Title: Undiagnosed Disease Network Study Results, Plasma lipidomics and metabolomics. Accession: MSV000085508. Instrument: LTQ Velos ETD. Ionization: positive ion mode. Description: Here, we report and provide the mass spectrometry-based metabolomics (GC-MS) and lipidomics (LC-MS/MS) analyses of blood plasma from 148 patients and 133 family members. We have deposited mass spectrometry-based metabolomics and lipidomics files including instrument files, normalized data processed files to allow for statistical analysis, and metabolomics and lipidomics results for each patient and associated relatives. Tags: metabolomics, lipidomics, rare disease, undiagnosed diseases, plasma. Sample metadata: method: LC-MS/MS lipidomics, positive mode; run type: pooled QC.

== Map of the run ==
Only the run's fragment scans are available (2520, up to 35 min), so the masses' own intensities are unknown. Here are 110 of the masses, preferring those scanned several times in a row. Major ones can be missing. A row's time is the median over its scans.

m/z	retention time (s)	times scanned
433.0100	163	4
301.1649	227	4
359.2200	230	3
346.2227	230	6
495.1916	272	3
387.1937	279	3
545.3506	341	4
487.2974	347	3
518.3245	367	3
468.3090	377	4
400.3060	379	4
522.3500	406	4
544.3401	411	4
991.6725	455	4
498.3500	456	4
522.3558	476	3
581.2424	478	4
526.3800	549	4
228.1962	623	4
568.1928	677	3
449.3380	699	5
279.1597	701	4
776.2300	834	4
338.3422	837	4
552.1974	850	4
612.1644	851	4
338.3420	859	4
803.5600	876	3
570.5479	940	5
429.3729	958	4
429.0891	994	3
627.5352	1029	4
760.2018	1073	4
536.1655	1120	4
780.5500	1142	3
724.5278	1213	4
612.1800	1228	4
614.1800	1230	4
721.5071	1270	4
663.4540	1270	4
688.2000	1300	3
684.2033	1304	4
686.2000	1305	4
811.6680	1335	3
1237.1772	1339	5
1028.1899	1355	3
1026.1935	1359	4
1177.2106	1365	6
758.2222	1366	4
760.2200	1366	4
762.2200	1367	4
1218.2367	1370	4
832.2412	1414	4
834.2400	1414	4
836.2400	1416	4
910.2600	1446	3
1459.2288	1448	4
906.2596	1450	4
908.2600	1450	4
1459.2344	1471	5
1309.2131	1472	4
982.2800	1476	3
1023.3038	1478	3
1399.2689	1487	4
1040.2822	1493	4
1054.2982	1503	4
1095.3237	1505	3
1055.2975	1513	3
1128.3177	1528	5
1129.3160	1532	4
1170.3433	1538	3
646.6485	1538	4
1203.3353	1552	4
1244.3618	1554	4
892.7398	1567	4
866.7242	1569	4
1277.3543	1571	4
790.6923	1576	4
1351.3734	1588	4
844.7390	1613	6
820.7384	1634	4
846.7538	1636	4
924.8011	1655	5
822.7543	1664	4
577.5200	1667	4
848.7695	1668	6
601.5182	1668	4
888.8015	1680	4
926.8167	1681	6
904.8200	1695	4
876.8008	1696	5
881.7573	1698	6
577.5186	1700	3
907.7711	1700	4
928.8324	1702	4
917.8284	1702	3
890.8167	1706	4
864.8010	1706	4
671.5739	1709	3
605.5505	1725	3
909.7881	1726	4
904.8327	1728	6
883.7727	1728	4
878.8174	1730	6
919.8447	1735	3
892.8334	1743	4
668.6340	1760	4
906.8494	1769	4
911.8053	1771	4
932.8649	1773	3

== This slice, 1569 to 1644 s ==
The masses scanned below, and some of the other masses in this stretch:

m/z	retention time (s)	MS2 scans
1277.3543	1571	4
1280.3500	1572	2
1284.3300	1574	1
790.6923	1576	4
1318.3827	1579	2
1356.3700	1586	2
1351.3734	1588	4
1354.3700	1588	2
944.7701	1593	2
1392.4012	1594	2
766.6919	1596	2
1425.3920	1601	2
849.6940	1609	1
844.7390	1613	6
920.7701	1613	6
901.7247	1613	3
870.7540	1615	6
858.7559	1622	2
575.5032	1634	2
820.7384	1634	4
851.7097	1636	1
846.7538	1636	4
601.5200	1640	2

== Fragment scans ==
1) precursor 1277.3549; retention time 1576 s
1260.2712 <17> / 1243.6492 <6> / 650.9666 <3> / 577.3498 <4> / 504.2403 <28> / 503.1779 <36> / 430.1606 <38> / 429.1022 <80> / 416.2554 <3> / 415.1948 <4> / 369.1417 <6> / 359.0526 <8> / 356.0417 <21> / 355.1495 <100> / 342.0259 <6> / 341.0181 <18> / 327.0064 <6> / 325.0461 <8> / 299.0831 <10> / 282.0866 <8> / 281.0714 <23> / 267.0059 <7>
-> Reads as siloxane background ion. This scan alone may not settle the call.

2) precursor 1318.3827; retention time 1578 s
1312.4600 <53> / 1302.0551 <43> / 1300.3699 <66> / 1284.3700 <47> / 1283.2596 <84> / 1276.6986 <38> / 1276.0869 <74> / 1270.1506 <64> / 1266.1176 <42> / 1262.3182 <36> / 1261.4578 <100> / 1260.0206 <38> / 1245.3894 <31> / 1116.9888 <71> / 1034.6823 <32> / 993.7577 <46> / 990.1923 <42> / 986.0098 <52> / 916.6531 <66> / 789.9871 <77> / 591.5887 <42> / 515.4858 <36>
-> Losses from the precursor: H2O to 1300.3699, C4H8 to 1262.3182.

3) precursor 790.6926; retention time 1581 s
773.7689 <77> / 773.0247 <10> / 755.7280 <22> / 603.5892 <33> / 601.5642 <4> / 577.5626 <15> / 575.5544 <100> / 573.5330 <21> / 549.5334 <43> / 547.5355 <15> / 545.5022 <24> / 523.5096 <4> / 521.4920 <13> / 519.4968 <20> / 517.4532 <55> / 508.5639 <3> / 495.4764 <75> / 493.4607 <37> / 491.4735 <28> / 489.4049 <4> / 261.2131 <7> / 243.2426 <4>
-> Best ion formula, uncertain: C49H92NO6+.

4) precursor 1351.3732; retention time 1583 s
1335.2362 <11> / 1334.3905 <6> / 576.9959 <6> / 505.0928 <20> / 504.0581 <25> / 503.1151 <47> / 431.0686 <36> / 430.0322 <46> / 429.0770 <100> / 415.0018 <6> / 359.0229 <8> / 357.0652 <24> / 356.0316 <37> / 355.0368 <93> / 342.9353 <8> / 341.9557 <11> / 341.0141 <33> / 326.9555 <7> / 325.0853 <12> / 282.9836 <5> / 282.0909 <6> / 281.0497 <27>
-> Reads as siloxane background ion. This scan alone may not settle the call.

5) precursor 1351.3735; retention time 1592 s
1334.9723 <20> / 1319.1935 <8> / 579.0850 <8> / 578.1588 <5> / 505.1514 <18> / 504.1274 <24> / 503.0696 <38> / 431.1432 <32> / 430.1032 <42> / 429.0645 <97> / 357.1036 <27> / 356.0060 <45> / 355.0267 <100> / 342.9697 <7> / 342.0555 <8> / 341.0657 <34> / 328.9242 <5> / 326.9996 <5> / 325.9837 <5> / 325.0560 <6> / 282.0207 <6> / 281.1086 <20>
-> Reads as siloxane background ion. This scan alone may not settle the call.

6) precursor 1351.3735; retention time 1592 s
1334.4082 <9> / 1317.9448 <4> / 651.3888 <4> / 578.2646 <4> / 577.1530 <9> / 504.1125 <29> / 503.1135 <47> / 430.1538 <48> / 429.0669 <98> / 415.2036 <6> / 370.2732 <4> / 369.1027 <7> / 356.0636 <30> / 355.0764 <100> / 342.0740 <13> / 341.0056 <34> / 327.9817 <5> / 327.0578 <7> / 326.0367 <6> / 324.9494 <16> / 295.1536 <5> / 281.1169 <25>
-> Reads as siloxane background ion. This scan alone may not settle the call.

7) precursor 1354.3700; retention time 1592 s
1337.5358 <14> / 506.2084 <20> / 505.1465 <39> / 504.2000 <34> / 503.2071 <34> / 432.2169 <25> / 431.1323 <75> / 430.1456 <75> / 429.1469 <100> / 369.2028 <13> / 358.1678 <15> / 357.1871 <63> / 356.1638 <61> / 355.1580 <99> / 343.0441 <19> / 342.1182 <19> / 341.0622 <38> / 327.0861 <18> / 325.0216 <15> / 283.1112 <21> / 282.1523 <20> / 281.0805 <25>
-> Reads as siloxane background ion. This scan alone may not settle the call.

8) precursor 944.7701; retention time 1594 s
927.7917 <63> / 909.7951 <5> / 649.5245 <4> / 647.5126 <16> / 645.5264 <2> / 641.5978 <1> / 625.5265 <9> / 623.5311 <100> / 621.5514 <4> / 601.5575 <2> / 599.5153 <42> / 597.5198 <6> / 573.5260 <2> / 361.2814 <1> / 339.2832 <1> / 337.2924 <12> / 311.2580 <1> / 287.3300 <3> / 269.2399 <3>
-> Best ion formula, uncertain: C61H102NO6+. This scan alone may not settle the call.
Assigned peaks:
  m/z 647.5126 C39H69NO6+•
  m/z 623.5311 C41H69NO3+•

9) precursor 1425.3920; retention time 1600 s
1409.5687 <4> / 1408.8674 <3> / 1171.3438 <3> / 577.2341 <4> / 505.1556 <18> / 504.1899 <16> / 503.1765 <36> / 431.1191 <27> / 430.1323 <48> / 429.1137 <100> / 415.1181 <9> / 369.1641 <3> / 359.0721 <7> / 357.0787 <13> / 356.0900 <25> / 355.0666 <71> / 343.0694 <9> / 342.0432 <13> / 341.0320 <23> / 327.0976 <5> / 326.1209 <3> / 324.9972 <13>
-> Reads as siloxane background ion. This scan alone may not settle the call.

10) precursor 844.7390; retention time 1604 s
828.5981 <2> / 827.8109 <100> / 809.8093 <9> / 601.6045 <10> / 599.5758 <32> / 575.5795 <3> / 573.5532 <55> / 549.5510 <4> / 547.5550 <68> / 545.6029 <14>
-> Ion formula C53H98NO6+; adduct and structure open. This scan alone may not settle the call.

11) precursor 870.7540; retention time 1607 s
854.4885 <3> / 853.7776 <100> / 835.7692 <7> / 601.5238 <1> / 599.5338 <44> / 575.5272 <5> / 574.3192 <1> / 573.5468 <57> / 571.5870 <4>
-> Best ion formula, uncertain: C55H100NO6+. This scan alone may not settle the call.

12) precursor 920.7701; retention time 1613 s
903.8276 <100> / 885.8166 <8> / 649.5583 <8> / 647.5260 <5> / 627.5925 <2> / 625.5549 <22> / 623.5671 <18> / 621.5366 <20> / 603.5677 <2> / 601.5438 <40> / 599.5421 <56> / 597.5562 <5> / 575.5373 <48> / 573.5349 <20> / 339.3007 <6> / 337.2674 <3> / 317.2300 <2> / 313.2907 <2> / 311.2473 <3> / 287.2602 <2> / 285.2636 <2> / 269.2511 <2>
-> Best ion formula, uncertain: C59H102NO6+.
Assigned peaks:
  m/z 649.5583 C44H73O3+
  m/z 647.5260 C40H71O6+
  m/z 625.5549 C42H73O3+
  m/z 623.5671 C42H73NO2+•
  m/z 621.5366 C38H71NO5+•
  m/z 599.5421 C40H71O3+
  m/z 575.5373 C38H71O3+

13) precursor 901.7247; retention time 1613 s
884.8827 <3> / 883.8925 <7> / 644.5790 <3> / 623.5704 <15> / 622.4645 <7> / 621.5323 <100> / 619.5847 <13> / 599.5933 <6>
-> Ion formula C57H98NaO6+; adduct and structure open. This scan alone may not settle the call.

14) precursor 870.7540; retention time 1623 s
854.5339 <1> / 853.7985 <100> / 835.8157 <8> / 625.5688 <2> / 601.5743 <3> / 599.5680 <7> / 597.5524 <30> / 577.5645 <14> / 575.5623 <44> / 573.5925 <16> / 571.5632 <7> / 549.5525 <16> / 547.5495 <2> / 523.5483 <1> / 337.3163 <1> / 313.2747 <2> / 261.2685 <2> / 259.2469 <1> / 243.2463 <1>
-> Best ion formula, uncertain: C55H100NO6+.

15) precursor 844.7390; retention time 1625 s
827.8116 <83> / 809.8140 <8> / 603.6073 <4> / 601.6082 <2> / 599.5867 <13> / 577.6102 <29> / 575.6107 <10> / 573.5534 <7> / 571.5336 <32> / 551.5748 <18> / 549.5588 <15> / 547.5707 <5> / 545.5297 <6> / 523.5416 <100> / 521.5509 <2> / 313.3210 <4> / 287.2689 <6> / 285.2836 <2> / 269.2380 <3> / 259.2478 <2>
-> Ion formula C53H98NO6+; adduct and structure open. This scan alone may not settle the call.

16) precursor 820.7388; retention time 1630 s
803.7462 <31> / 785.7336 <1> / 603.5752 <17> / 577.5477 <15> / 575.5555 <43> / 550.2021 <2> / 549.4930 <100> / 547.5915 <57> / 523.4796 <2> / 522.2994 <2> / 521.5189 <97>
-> Best ion formula, uncertain: C51H98NO6+.

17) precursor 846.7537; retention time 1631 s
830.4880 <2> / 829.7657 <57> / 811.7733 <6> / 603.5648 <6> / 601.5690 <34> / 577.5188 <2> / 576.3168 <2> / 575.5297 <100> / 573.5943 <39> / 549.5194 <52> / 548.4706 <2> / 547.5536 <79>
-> Ion formula C53H100NO6+; adduct and structure open. This scan alone may not settle the call.

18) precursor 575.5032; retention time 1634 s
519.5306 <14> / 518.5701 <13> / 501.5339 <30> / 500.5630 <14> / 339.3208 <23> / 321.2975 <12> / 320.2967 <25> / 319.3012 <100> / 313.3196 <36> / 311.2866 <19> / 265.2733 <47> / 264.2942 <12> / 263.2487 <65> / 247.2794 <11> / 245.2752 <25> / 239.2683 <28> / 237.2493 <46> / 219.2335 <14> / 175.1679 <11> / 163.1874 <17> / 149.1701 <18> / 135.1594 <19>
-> Best ion formula, uncertain: C37H67O4+.

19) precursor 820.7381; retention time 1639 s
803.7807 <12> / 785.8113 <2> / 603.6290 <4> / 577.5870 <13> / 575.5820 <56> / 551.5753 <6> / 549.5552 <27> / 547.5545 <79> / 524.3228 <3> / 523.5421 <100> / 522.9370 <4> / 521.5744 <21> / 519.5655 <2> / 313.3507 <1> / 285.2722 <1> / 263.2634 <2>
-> Best ion formula, uncertain: C51H98NO6+. This scan alone may not settle the call.

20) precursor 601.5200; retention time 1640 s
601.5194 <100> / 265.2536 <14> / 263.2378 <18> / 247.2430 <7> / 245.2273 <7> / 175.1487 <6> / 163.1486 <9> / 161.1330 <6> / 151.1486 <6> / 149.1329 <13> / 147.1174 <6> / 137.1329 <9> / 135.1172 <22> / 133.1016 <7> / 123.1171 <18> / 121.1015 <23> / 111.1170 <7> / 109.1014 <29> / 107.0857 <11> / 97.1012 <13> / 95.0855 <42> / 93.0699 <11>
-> Likely formula C39H70O5 ([M+H-H2O]+, ion C39H69O4+).
Assigned peaks:
  m/z 601.5194 C39H69O4+ (precursor)
  m/z 265.2536 C18H33O+
  m/z 263.2378 C18H31O+
  m/z 247.2430 C18H31+
  m/z 245.2273 C18H29+
  m/z 175.1487 C13H19+
  m/z 163.1486 C12H19+
  m/z 161.1330 C12H17+
  m/z 151.1486 C11H19+
  m/z 149.1329 C11H17+
  m/z 147.1174 C11H15+
  m/z 137.1329 C10H17+
  m/z 135.1172 C10H15+
  m/z 133.1016 C10H13+
  m/z 123.1171 C9H15+
  m/z 121.1015 C9H13+
  m/z 111.1170 C8H15+
  m/z 109.1014 C8H13+
  m/z 107.0857 C8H11+
  m/z 97.1012 C7H13+
  m/z 95.0855 C7H11+
  m/z 93.0699 C7H9+

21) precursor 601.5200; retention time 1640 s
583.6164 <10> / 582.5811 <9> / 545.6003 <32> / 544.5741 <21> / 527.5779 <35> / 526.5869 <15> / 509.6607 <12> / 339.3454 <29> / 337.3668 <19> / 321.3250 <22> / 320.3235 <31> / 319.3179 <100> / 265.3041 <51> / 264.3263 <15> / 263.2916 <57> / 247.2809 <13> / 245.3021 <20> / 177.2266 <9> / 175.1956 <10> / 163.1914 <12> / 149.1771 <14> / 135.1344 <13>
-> Best ion formula, uncertain: C39H69O4+. This scan alone may not settle the call.

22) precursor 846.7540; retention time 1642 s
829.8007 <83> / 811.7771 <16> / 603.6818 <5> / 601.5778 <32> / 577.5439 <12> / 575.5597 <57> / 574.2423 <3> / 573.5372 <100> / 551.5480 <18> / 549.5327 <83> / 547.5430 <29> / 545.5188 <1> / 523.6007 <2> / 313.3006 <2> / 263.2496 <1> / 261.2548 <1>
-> Best ion formula, uncertain: C53H100NO6+.

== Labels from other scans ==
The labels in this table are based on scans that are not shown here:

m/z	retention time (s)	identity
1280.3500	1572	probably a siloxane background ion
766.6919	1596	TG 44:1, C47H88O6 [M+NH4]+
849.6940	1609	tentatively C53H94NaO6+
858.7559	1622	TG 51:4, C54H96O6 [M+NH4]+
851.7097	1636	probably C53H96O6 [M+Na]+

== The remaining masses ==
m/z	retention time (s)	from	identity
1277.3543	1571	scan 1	probably a siloxane background ion
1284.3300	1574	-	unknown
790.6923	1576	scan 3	tentatively C49H92NO6+
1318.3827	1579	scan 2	unknown
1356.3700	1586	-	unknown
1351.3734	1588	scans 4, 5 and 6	probably a siloxane background ion
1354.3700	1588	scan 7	probably a siloxane background ion
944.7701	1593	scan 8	tentatively C61H102NO6+
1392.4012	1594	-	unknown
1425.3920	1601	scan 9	probably a siloxane background ion
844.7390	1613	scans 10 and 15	probably C53H98NO6+
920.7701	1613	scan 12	tentatively C59H102NO6+
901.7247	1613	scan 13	probably C57H98NaO6+
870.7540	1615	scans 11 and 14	tentatively C55H100NO6+
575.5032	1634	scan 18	tentatively C37H67O4+
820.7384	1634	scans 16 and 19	tentatively C51H98NO6+
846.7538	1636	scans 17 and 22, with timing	probably [M+NH4]+ of the molecule that gives 851.7097 (C53H96O6)
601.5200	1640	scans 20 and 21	probably C39H70O5 [M+H-H2O]+

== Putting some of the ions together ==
- At 1636 s, 2 masses probably come from one molecule, C53H96O6: 851.7097 [M+Na]+ and 846.7538 [M+NH4]+.